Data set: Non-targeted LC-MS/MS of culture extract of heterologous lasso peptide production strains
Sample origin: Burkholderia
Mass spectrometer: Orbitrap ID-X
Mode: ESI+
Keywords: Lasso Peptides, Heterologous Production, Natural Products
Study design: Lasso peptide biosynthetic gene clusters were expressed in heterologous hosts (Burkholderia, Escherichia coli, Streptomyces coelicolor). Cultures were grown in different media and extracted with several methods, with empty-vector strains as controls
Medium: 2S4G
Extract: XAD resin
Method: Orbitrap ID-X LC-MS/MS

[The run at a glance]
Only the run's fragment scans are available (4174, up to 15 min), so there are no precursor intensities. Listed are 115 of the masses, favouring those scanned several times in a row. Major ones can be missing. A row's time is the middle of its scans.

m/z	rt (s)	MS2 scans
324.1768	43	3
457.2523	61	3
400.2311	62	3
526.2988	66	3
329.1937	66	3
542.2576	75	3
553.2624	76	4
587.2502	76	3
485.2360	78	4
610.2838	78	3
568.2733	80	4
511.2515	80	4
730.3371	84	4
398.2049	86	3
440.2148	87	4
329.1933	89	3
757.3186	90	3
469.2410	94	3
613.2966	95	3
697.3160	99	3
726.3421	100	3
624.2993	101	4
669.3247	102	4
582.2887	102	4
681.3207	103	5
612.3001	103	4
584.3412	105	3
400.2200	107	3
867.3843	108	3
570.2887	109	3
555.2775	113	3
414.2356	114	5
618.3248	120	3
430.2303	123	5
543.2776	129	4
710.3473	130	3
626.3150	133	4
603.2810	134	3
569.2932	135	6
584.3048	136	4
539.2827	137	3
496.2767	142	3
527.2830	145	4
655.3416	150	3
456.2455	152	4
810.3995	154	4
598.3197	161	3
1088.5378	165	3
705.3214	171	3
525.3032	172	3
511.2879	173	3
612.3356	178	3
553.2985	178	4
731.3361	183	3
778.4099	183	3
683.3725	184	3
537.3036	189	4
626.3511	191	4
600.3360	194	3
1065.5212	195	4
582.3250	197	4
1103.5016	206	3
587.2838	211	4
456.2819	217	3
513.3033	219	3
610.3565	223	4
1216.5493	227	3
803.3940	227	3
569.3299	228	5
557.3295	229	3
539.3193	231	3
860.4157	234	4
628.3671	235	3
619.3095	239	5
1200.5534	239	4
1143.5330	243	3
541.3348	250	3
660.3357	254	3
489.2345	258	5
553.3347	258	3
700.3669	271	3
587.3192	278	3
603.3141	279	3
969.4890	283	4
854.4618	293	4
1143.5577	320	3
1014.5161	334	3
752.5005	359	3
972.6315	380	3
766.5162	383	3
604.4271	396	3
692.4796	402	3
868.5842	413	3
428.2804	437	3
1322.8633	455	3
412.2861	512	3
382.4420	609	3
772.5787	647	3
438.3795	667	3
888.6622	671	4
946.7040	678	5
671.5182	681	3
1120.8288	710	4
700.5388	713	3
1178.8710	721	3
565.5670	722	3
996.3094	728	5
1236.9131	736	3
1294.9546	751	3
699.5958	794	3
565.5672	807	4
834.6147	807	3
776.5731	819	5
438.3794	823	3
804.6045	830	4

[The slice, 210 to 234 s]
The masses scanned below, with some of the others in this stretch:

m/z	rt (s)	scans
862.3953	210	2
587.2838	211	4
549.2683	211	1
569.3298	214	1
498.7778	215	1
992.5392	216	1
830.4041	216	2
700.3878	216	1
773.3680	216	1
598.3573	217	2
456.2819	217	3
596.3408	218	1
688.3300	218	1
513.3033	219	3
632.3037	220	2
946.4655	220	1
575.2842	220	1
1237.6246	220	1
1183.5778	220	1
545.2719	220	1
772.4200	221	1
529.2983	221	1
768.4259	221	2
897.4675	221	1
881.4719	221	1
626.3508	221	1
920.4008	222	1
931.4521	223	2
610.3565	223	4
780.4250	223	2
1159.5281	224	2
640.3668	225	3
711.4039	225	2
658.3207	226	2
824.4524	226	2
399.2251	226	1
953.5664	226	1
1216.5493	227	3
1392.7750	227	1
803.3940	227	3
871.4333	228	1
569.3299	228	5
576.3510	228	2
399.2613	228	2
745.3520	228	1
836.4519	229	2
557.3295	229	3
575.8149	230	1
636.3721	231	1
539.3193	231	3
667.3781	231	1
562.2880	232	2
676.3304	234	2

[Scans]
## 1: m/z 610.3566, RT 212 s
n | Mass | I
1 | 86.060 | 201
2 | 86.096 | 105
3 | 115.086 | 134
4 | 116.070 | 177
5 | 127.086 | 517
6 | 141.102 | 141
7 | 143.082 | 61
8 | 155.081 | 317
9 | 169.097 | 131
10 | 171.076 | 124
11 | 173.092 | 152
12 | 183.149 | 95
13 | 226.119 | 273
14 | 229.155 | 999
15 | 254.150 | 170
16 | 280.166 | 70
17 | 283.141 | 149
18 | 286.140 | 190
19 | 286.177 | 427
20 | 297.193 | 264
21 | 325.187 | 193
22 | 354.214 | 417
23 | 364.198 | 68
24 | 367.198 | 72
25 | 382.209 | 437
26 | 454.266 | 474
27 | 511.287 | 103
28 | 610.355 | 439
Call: Likely formula C28H47N7O8 ([M+H]+, ion C28H48N7O8+). Class: Polypeptides.
Peak formulas, by exact mass:
  610.355 = C28H48N7O8+ (precursor)
  511.287 = C23H39N6O7+
  454.266 = C21H36N5O6+
  382.209 = C17H28N5O5+
  367.198 = C17H27N4O5+
  325.187 = C15H25N4O4+
  297.193 = C14H25N4O3+
  283.141 = C12H19N4O4+
  280.166 = C14H22N3O3+
  254.150 = C12H20N3O3+
  229.155 = C11H21N2O3+
  226.119 = C10H16N3O3+
  183.149 = C10H19N2O+
  173.092 = C7H13N2O3+
  171.076 = C7H11N2O3+
  169.097 = C8H13N2O2+
  143.082 = C6H11N2O2+
  141.102 = C7H13N2O+
  116.070 = C5H10NO2+
  115.086 = C5H11N2O+
  86.096 = C5H12N+
  86.060 = C4H8NO+

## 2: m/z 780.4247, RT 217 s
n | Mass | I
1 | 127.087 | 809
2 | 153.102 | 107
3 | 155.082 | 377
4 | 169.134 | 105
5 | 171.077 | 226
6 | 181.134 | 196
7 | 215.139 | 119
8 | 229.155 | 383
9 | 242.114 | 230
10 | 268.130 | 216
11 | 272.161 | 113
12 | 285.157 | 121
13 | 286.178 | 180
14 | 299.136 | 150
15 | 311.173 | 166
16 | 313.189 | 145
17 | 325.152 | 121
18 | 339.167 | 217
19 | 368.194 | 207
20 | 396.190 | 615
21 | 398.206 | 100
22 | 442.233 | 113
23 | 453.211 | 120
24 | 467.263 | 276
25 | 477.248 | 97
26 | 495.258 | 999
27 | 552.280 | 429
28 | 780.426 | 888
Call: Ion formula probably C35H58N9O11+. This scan alone may not settle the call.
Peak formulas, by exact mass:
  780.426 = C35H58N9O11+ (precursor)
  286.178 = C14H20N7+
  285.157 = C13H17N8+
  229.155 = C11H21N2O3+
  215.139 = C10H19N2O3+
  181.134 = C10H17N2O+
  171.077 = C7H11N2O3+
  169.134 = C9H17N2O+
  153.102 = C8H13N2O+
Possible structures for C35H57N9O11 [M+H]+ (probability):
  CC(C)C(NC(=O)C1CCCN1C(=O)CNC(=O)C(NC(=O)C1CCCN1C(=O)CNC(=O)C(NC(=O)C1CCCN1C(=O)CN)C(C)C)C(C)O)C(=O)O (in silico), p=13%
  other, p=87%

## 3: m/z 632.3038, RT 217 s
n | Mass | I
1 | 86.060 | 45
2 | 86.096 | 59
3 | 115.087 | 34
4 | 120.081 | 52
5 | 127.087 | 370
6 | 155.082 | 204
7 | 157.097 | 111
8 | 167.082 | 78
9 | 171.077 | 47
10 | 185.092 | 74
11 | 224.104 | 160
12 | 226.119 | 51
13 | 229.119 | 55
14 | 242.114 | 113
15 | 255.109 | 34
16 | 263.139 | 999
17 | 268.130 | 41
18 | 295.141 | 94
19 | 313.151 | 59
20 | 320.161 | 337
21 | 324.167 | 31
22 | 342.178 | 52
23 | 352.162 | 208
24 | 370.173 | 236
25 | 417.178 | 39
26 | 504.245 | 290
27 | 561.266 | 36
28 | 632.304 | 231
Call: Tentative formulas, best first: C28H46N3O13+ 0.08. By mass alone: 167.082 C8H11N2O2+, 157.097 C7H13N2O2+, 120.081 C8H10N+, 86.096 C5H12N+.

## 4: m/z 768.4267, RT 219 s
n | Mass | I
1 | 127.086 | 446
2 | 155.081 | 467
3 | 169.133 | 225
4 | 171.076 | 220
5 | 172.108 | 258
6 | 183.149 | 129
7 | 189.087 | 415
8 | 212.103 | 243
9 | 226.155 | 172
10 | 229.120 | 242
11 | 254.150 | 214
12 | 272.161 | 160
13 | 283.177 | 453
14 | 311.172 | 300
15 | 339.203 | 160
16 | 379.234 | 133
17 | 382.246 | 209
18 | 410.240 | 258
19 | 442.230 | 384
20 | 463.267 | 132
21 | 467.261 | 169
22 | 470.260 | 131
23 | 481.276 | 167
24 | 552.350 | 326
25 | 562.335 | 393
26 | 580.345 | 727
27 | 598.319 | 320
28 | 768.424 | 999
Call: By mass alone: 172.108 C7H14N3O2+, 171.076 C7H11N2O3+, 169.133 C9H17N2O+.

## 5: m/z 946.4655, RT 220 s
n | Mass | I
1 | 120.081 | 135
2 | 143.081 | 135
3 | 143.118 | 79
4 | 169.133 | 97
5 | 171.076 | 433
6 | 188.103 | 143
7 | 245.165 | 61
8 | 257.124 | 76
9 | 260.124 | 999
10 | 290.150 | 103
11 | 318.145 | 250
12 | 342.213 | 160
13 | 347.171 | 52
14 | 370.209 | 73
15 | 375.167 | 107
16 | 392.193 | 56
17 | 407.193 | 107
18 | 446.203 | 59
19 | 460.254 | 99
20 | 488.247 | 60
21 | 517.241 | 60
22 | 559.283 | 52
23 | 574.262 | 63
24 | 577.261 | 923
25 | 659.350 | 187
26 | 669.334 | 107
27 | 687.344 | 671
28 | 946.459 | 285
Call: By mass alone: 171.076 C7H11N2O3+, 143.118 C7H15N2O+, 143.081 C6H11N2O2+, 120.081 C8H10N+.

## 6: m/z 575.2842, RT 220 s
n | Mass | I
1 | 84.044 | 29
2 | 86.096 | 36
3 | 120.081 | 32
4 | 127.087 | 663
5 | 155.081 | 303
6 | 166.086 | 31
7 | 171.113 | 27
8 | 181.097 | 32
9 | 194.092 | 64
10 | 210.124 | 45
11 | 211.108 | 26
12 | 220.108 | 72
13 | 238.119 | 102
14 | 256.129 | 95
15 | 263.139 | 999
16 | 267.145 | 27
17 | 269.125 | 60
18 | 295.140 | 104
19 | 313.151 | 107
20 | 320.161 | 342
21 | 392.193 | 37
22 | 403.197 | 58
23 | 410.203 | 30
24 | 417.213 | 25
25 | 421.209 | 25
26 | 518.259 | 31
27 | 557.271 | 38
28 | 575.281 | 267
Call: Likely formula C27H38N6O8 ([M+H]+, ion C27H39N6O8+). Class: Polypeptides.
Peak formulas, by exact mass:
  575.281 = C27H39N6O8+ (precursor)
  403.197 = C20H27N4O5+
  320.161 = C16H22N3O4+
  313.151 = C13H21N4O5+
  295.140 = C13H19N4O4+
  269.125 = C11H17N4O4+
  263.139 = C14H19N2O3+
  256.129 = C11H18N3O4+
  238.119 = C11H16N3O3+
  220.108 = C11H14N3O2+
  210.124 = C10H16N3O2+
  194.092 = C9H12N3O2+
Possible structures for C27H38N6O8 [M+H]+ (probability):
  CC(O)C(NC(=O)C1CCCN1C(=O)CN)C(=O)NCC(=O)N1CCCC1C(=O)NC(Cc1ccccc1)C(=O)O (in silico), p=16%
  other, p=84%

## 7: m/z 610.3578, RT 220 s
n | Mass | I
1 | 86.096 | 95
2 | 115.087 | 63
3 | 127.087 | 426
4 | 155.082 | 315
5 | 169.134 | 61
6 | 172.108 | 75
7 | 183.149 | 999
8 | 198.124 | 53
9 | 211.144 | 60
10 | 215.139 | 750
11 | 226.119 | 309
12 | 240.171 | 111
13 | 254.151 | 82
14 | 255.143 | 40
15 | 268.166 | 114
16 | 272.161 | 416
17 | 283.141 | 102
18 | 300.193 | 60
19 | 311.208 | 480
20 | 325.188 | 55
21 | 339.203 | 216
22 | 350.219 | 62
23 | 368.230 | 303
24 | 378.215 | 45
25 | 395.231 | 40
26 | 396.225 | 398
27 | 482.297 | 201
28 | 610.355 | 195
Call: Likely formula C28H47N7O8 ([M+H]+, ion C28H48N7O8+). Class: Polypeptides.
Peak formulas, by exact mass:
  610.355 = C28H48N7O8+ (precursor)
  482.297 = C23H40N5O6+
  396.225 = C18H30N5O5+
  378.215 = C18H28N5O4+
  339.203 = C16H27N4O4+
  325.188 = C15H25N4O4+
  311.208 = C15H27N4O3+
  283.141 = C12H19N4O4+
  268.166 = C13H22N3O3+
  254.151 = C12H20N3O3+
  240.171 = C12H22N3O2+
  226.119 = C10H16N3O3+
  215.139 = C10H19N2O3+
  211.144 = C11H19N2O2+
  198.124 = C9H16N3O2+
  183.149 = C10H19N2O+
  172.108 = C7H14N3O2+
  169.134 = C9H17N2O+
  115.087 = C5H11N2O+
  86.096 = C5H12N+

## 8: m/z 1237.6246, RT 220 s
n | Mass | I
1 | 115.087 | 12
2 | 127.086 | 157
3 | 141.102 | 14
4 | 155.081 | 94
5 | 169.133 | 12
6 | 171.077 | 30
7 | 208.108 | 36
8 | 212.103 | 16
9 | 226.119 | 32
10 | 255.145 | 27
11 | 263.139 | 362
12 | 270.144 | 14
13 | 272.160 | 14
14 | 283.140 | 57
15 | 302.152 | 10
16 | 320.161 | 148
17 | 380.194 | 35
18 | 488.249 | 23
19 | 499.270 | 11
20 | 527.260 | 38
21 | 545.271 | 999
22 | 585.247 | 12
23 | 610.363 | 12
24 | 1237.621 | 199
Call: Ion formula probably C52H93N12O18S2+. This ion alone may not settle the call. Some main peaks are unassigned, so the spectrum may be mixed.

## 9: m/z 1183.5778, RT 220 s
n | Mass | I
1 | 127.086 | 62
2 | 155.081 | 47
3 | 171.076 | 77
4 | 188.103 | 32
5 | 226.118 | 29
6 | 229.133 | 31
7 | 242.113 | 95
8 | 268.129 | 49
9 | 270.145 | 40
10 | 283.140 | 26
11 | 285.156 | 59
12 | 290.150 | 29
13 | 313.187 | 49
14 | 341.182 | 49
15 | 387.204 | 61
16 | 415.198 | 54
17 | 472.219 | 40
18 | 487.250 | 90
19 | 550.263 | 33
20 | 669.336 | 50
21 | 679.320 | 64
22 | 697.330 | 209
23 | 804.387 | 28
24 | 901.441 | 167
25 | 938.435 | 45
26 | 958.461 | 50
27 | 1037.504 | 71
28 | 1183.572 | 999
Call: By mass alone: 171.076 C7H11N2O3+.

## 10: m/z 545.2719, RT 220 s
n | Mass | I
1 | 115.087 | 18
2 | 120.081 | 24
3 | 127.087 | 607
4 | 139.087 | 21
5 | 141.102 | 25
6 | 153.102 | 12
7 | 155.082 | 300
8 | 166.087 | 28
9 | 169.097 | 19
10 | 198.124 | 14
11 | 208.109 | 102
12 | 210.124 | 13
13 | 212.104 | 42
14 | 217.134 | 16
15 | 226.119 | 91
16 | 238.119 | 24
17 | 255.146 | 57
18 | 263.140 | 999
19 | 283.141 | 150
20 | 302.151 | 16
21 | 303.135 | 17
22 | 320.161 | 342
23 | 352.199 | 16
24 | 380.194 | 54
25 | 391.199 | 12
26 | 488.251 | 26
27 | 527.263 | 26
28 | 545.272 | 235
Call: Likely formula C26H36N6O7 ([M+H]+, ion C26H37N6O7+). Class: Polypeptides.
Peak formulas, by exact mass:
  545.272 = C26H37N6O7+ (precursor)
  320.161 = C16H22N3O4+
  283.141 = C12H19N4O4+
  263.140 = C14H19N2O3+
  255.146 = C11H19N4O3+
  226.119 = C10H16N3O3+
  212.104 = C9H14N3O3+
  208.109 = C10H14N3O2+
Possible structures for C26H36N6O7 [M+H]+ (probability):
  CC(NC(=O)C1CCCN1C(=O)CN)C(=O)NCC(=O)N1CCCC1C(=O)NC(Cc1ccccc1)C(=O)O (in silico), p=19%
  other, p=81%

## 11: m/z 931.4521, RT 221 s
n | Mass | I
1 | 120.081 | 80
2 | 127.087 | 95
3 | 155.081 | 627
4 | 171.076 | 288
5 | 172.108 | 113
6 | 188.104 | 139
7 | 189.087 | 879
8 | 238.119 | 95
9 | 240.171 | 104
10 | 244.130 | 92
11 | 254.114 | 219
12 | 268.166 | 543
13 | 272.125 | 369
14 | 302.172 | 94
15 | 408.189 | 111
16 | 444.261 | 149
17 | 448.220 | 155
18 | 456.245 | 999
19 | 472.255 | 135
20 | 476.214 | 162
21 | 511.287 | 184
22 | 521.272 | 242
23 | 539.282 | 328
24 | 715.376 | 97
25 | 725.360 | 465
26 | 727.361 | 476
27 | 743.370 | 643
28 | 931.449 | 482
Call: Ion formula probably C46H60N12NaO8+. This ion alone may not settle the call.
Peak formulas, by exact mass:
  931.449 = C46H60N12NaO8+ (precursor)
  268.166 = C13H22N3O3+
  244.130 = C10H18N3O4+
  240.171 = C12H22N3O2+
  238.119 = C11H16N3O3+
  188.104 = C7H14N3O3+
  172.108 = C7H14N3O2+
  171.076 = C7H11N2O3+
  120.081 = C8H10N+

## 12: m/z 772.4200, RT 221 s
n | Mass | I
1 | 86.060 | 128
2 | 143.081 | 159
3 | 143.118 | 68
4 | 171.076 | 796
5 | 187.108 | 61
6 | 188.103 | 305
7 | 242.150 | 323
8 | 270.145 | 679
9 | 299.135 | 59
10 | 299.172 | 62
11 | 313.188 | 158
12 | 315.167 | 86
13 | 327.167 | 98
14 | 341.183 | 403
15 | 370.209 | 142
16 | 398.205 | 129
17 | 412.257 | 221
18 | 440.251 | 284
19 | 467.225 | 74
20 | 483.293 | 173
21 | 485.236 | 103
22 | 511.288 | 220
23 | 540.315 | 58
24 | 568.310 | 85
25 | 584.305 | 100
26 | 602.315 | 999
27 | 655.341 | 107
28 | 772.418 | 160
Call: Likely formula C33H57N9O12 ([M+H]+, ion C33H58N9O12+).
Peak formulas, by exact mass:
  772.418 = C33H58N9O12+ (precursor)
  655.341 = C28H47N8O10+
  440.251 = C20H34N5O6+
  242.150 = C11H20N3O3+
  188.103 = C7H14N3O3+
  187.108 = C8H15N2O3+
  171.076 = C7H11N2O3+
  143.118 = C7H15N2O+
  143.081 = C6H11N2O2+
  86.060 = C4H8NO+

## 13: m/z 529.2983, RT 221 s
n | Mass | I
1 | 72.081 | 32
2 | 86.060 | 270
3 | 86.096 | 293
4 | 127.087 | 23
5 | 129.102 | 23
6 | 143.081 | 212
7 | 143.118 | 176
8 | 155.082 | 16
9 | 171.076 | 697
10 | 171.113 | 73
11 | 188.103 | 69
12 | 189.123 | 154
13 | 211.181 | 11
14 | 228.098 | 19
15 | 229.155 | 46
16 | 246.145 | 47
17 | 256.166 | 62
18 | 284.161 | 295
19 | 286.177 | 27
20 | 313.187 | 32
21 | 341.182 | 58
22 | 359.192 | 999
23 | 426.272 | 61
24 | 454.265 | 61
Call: Likely formula C23H40N6O8 ([M+H]+, ion C23H41N6O8+).
Peak formulas, by exact mass:
  454.265 = C21H36N5O6+
  426.272 = C20H36N5O5+
  359.192 = C15H27N4O6+
  341.182 = C15H25N4O5+
  284.161 = C13H22N3O4+
  256.166 = C12H22N3O3+
  246.145 = C10H20N3O4+
  229.155 = C11H21N2O3+
  189.123 = C8H17N2O3+
  188.103 = C7H14N3O3+
  171.113 = C8H15N2O2+
  171.076 = C7H11N2O3+
  143.118 = C7H15N2O+
  143.081 = C6H11N2O2+
  86.096 = C5H12N+
  86.060 = C4H8NO+

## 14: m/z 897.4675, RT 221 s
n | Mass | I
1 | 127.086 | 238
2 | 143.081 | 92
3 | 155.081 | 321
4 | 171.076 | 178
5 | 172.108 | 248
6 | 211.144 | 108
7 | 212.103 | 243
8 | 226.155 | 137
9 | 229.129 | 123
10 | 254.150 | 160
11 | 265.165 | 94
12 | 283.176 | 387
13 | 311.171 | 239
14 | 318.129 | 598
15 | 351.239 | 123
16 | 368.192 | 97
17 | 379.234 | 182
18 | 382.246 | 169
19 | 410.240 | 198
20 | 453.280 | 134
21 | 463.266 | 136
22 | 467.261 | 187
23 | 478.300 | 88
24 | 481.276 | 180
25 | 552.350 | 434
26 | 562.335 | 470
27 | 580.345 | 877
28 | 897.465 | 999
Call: By mass alone: 172.108 C7H14N3O2+, 171.076 C7H11N2O3+, 143.081 C6H11N2O2+.

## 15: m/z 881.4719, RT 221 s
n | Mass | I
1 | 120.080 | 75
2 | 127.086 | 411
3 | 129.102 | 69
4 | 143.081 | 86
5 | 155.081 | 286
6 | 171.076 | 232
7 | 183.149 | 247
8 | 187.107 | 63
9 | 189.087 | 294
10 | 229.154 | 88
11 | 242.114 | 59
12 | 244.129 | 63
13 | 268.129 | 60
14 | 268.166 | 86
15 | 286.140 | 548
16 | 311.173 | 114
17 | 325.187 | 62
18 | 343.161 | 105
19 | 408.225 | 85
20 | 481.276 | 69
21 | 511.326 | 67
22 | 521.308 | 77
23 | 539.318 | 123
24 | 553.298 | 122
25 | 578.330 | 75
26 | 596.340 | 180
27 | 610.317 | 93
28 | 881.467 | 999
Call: By mass alone: 171.076 C7H11N2O3+, 143.081 C6H11N2O2+, 120.080 C8H10N+.

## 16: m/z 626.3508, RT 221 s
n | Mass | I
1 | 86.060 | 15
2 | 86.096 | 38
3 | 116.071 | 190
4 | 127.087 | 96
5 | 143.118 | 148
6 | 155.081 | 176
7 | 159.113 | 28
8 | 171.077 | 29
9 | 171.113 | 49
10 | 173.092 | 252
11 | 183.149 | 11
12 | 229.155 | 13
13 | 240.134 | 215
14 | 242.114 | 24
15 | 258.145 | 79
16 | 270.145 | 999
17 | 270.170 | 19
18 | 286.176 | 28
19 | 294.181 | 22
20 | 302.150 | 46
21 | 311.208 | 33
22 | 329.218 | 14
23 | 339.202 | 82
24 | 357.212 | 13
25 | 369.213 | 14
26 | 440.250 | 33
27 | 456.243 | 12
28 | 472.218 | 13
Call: Likely formula C28H47N7O9 ([M+H]+, ion C28H48N7O9+).
Peak formulas, by exact mass:
  302.150 = C16H20N3O3+
  270.145 = C12H20N3O4+
  258.145 = C11H20N3O4+
  240.134 = C11H18N3O3+
  173.092 = C7H13N2O3+
  171.113 = C8H15N2O2+
  143.118 = C7H15N2O+
  116.071 = C5H10NO2+

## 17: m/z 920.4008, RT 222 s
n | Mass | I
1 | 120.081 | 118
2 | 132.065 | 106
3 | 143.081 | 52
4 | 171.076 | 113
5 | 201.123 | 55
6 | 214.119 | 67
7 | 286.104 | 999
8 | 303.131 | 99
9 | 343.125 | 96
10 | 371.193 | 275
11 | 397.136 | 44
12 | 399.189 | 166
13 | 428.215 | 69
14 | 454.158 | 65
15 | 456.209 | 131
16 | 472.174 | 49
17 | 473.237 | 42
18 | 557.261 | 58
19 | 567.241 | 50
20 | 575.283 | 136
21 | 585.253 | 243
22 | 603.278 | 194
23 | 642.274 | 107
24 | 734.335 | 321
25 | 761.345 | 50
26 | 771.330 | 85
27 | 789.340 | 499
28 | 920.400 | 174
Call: By mass alone: 171.076 C7H11N2O3+, 143.081 C6H11N2O2+, 132.065 C5H10NO3+, 120.081 C8H10N+.

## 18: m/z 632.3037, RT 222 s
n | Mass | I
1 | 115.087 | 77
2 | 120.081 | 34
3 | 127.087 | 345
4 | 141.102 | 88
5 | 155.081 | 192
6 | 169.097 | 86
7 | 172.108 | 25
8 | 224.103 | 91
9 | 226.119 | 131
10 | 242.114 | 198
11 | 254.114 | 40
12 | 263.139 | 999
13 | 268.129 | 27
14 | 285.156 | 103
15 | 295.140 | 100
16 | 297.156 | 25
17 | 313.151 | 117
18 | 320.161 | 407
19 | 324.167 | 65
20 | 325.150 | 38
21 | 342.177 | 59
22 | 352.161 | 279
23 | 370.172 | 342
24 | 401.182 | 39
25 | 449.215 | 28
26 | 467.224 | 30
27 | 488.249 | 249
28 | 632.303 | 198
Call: Tentative formulas, best first: C28H46N3O13+ 0.12. By mass alone: 169.097 C8H13N2O2+, 141.102 C7H13N2O+, 115.087 C5H11N2O+.

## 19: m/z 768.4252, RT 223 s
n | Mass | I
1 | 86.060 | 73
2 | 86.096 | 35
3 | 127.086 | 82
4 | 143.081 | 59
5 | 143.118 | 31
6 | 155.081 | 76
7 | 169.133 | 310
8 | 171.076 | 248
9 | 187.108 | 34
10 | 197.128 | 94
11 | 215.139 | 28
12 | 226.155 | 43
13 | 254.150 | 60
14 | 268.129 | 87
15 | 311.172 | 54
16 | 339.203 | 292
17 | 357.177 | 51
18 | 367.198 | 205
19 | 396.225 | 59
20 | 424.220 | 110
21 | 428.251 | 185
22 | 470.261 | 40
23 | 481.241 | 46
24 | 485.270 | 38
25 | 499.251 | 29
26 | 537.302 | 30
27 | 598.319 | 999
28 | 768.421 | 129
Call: By mass alone: 171.076 C7H11N2O3+, 143.081 C6H11N2O2+, 86.060 C4H8NO+.

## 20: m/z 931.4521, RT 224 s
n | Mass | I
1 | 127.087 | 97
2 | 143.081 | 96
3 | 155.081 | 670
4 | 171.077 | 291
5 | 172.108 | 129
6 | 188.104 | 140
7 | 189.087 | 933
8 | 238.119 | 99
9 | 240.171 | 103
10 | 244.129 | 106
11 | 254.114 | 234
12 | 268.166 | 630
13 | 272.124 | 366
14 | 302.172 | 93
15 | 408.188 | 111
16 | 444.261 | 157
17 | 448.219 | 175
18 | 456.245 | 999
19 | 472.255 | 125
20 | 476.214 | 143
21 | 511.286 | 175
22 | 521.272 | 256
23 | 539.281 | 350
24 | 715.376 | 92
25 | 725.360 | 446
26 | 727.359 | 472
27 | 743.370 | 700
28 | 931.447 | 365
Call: Ion formula probably C46H60N12NaO8+. This ion alone may not settle the call.
Peak formulas, by exact mass:
  931.447 = C46H60N12NaO8+ (precursor)
  268.166 = C13H22N3O3+
  240.171 = C12H22N3O2+
  238.119 = C11H16N3O3+
  189.087 = C7H13N2O4+
  188.104 = C7H14N3O3+
  172.108 = C7H14N3O2+
  171.077 = C7H11N2O3+
  143.081 = C6H11N2O2+

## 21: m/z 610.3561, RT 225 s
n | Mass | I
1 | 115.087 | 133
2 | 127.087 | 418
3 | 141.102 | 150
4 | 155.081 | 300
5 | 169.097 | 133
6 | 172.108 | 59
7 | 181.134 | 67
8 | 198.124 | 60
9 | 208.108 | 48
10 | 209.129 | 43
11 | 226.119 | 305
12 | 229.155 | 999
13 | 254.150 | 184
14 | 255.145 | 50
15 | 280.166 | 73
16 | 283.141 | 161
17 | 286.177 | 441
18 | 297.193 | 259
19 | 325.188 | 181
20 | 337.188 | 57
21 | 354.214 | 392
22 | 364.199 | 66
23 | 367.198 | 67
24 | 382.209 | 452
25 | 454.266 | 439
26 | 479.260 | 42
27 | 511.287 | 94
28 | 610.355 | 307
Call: Likely formula C28H47N7O8 ([M+H]+, ion C28H48N7O8+). Class: Polypeptides.
Peak formulas, by exact mass:
  610.355 = C28H48N7O8+ (precursor)
  511.287 = C23H39N6O7+
  479.260 = C22H35N6O6+
  454.266 = C21H36N5O6+
  382.209 = C17H28N5O5+
  367.198 = C17H27N4O5+
  364.199 = C17H26N5O4+
  337.188 = C16H25N4O4+
  325.188 = C15H25N4O4+
  297.193 = C14H25N4O3+
  283.141 = C12H19N4O4+
  280.166 = C14H22N3O3+
  255.145 = C11H19N4O3+
  254.150 = C12H20N3O3+
  229.155 = C11H21N2O3+
  226.119 = C10H16N3O3+
  209.129 = C11H17N2O2+
  208.108 = C10H14N3O2+
  198.124 = C9H16N3O2+
  181.134 = C10H17N2O+
  172.108 = C7H14N3O2+
  169.097 = C8H13N2O2+
  141.102 = C7H13N2O+
  115.087 = C5H11N2O+

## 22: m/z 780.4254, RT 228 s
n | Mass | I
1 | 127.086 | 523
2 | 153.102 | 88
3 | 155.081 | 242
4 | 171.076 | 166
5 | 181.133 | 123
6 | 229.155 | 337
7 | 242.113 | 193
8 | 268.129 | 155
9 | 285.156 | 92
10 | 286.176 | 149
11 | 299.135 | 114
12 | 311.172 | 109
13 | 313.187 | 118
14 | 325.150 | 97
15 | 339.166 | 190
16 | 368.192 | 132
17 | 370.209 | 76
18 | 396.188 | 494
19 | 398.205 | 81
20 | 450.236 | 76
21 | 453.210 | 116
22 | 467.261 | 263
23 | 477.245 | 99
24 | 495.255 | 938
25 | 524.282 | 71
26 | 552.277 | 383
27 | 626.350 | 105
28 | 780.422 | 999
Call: By mass alone: 171.076 C7H11N2O3+.

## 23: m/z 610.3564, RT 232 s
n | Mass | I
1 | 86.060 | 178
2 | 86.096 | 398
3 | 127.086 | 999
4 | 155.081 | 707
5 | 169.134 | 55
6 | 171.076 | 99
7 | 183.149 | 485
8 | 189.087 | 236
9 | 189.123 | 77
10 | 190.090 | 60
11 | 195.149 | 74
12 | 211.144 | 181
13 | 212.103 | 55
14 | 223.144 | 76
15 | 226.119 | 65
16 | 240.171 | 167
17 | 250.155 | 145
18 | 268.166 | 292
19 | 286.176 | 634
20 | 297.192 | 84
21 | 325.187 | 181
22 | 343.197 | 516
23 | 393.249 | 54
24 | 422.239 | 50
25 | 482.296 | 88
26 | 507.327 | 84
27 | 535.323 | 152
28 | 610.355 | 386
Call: Likely formula C28H47N7O8 ([M+H]+, ion C28H48N7O8+). Class: Polypeptides.
Peak formulas, by exact mass:
  610.355 = C28H48N7O8+ (precursor)
  535.323 = C26H43N6O6+
  482.296 = C23H40N5O6+
  422.239 = C20H32N5O5+
  343.197 = C15H27N4O5+
  268.166 = C13H22N3O3+
  250.155 = C13H20N3O2+
  240.171 = C12H22N3O2+
  226.119 = C10H16N3O3+
  223.144 = C12H19N2O2+
  212.103 = C9H14N3O3+
  211.144 = C11H19N2O2+
  195.149 = C11H19N2O+
  189.123 = C8H17N2O3+
  189.087 = C7H13N2O4+
  183.149 = C10H19N2O+
  171.076 = C7H11N2O3+
  169.134 = C9H17N2O+
  86.096 = C5H12N+
  86.060 = C4H8NO+

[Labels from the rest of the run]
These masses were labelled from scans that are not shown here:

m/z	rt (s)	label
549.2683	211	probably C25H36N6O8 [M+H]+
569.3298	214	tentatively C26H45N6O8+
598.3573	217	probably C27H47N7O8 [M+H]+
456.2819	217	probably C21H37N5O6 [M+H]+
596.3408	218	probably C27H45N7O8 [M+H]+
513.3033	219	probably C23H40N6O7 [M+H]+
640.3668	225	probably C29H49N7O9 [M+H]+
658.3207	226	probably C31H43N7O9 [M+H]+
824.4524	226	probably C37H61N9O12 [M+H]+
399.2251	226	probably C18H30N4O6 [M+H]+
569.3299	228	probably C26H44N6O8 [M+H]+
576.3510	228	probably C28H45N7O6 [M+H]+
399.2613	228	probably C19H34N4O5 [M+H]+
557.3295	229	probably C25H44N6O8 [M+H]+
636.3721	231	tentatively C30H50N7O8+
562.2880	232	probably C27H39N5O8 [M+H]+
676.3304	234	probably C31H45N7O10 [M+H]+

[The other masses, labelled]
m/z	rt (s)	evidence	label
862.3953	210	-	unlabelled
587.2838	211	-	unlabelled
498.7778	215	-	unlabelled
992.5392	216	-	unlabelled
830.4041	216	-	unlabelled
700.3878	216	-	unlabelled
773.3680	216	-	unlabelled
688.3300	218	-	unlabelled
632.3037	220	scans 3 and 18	unlabelled
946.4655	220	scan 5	unlabelled
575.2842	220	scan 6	probably C27H38N6O8 [M+H]+
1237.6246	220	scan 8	tentatively C52H93N12O18S2+ (the spectrum may be mixed)
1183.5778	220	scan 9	unlabelled
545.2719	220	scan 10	probably C26H36N6O7 [M+H]+
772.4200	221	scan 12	probably C33H57N9O12 [M+H]+
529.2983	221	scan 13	probably C23H40N6O8 [M+H]+
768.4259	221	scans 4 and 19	unlabelled
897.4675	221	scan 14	unlabelled
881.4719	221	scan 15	unlabelled
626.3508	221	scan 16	probably C28H47N7O9 [M+H]+
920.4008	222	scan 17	unlabelled
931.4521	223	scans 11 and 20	tentatively C46H60N12NaO8+
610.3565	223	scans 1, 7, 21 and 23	probably C28H47N7O8 [M+H]+
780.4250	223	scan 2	tentatively C35H58N9O11+
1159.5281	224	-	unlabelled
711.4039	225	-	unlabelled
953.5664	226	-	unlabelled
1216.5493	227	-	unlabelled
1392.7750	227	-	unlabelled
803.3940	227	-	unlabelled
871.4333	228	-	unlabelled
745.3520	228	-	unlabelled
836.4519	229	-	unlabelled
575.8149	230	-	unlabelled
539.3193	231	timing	probably [M+H-H2O]+ of the molecule that gives 557.3295 (C25H44N6O8)
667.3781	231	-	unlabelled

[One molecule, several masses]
- At 229 s, 2 masses probably come from one molecule, C25H44N6O8: 557.3295 [M+H]+ and 539.3193 [M+H-H2O]+.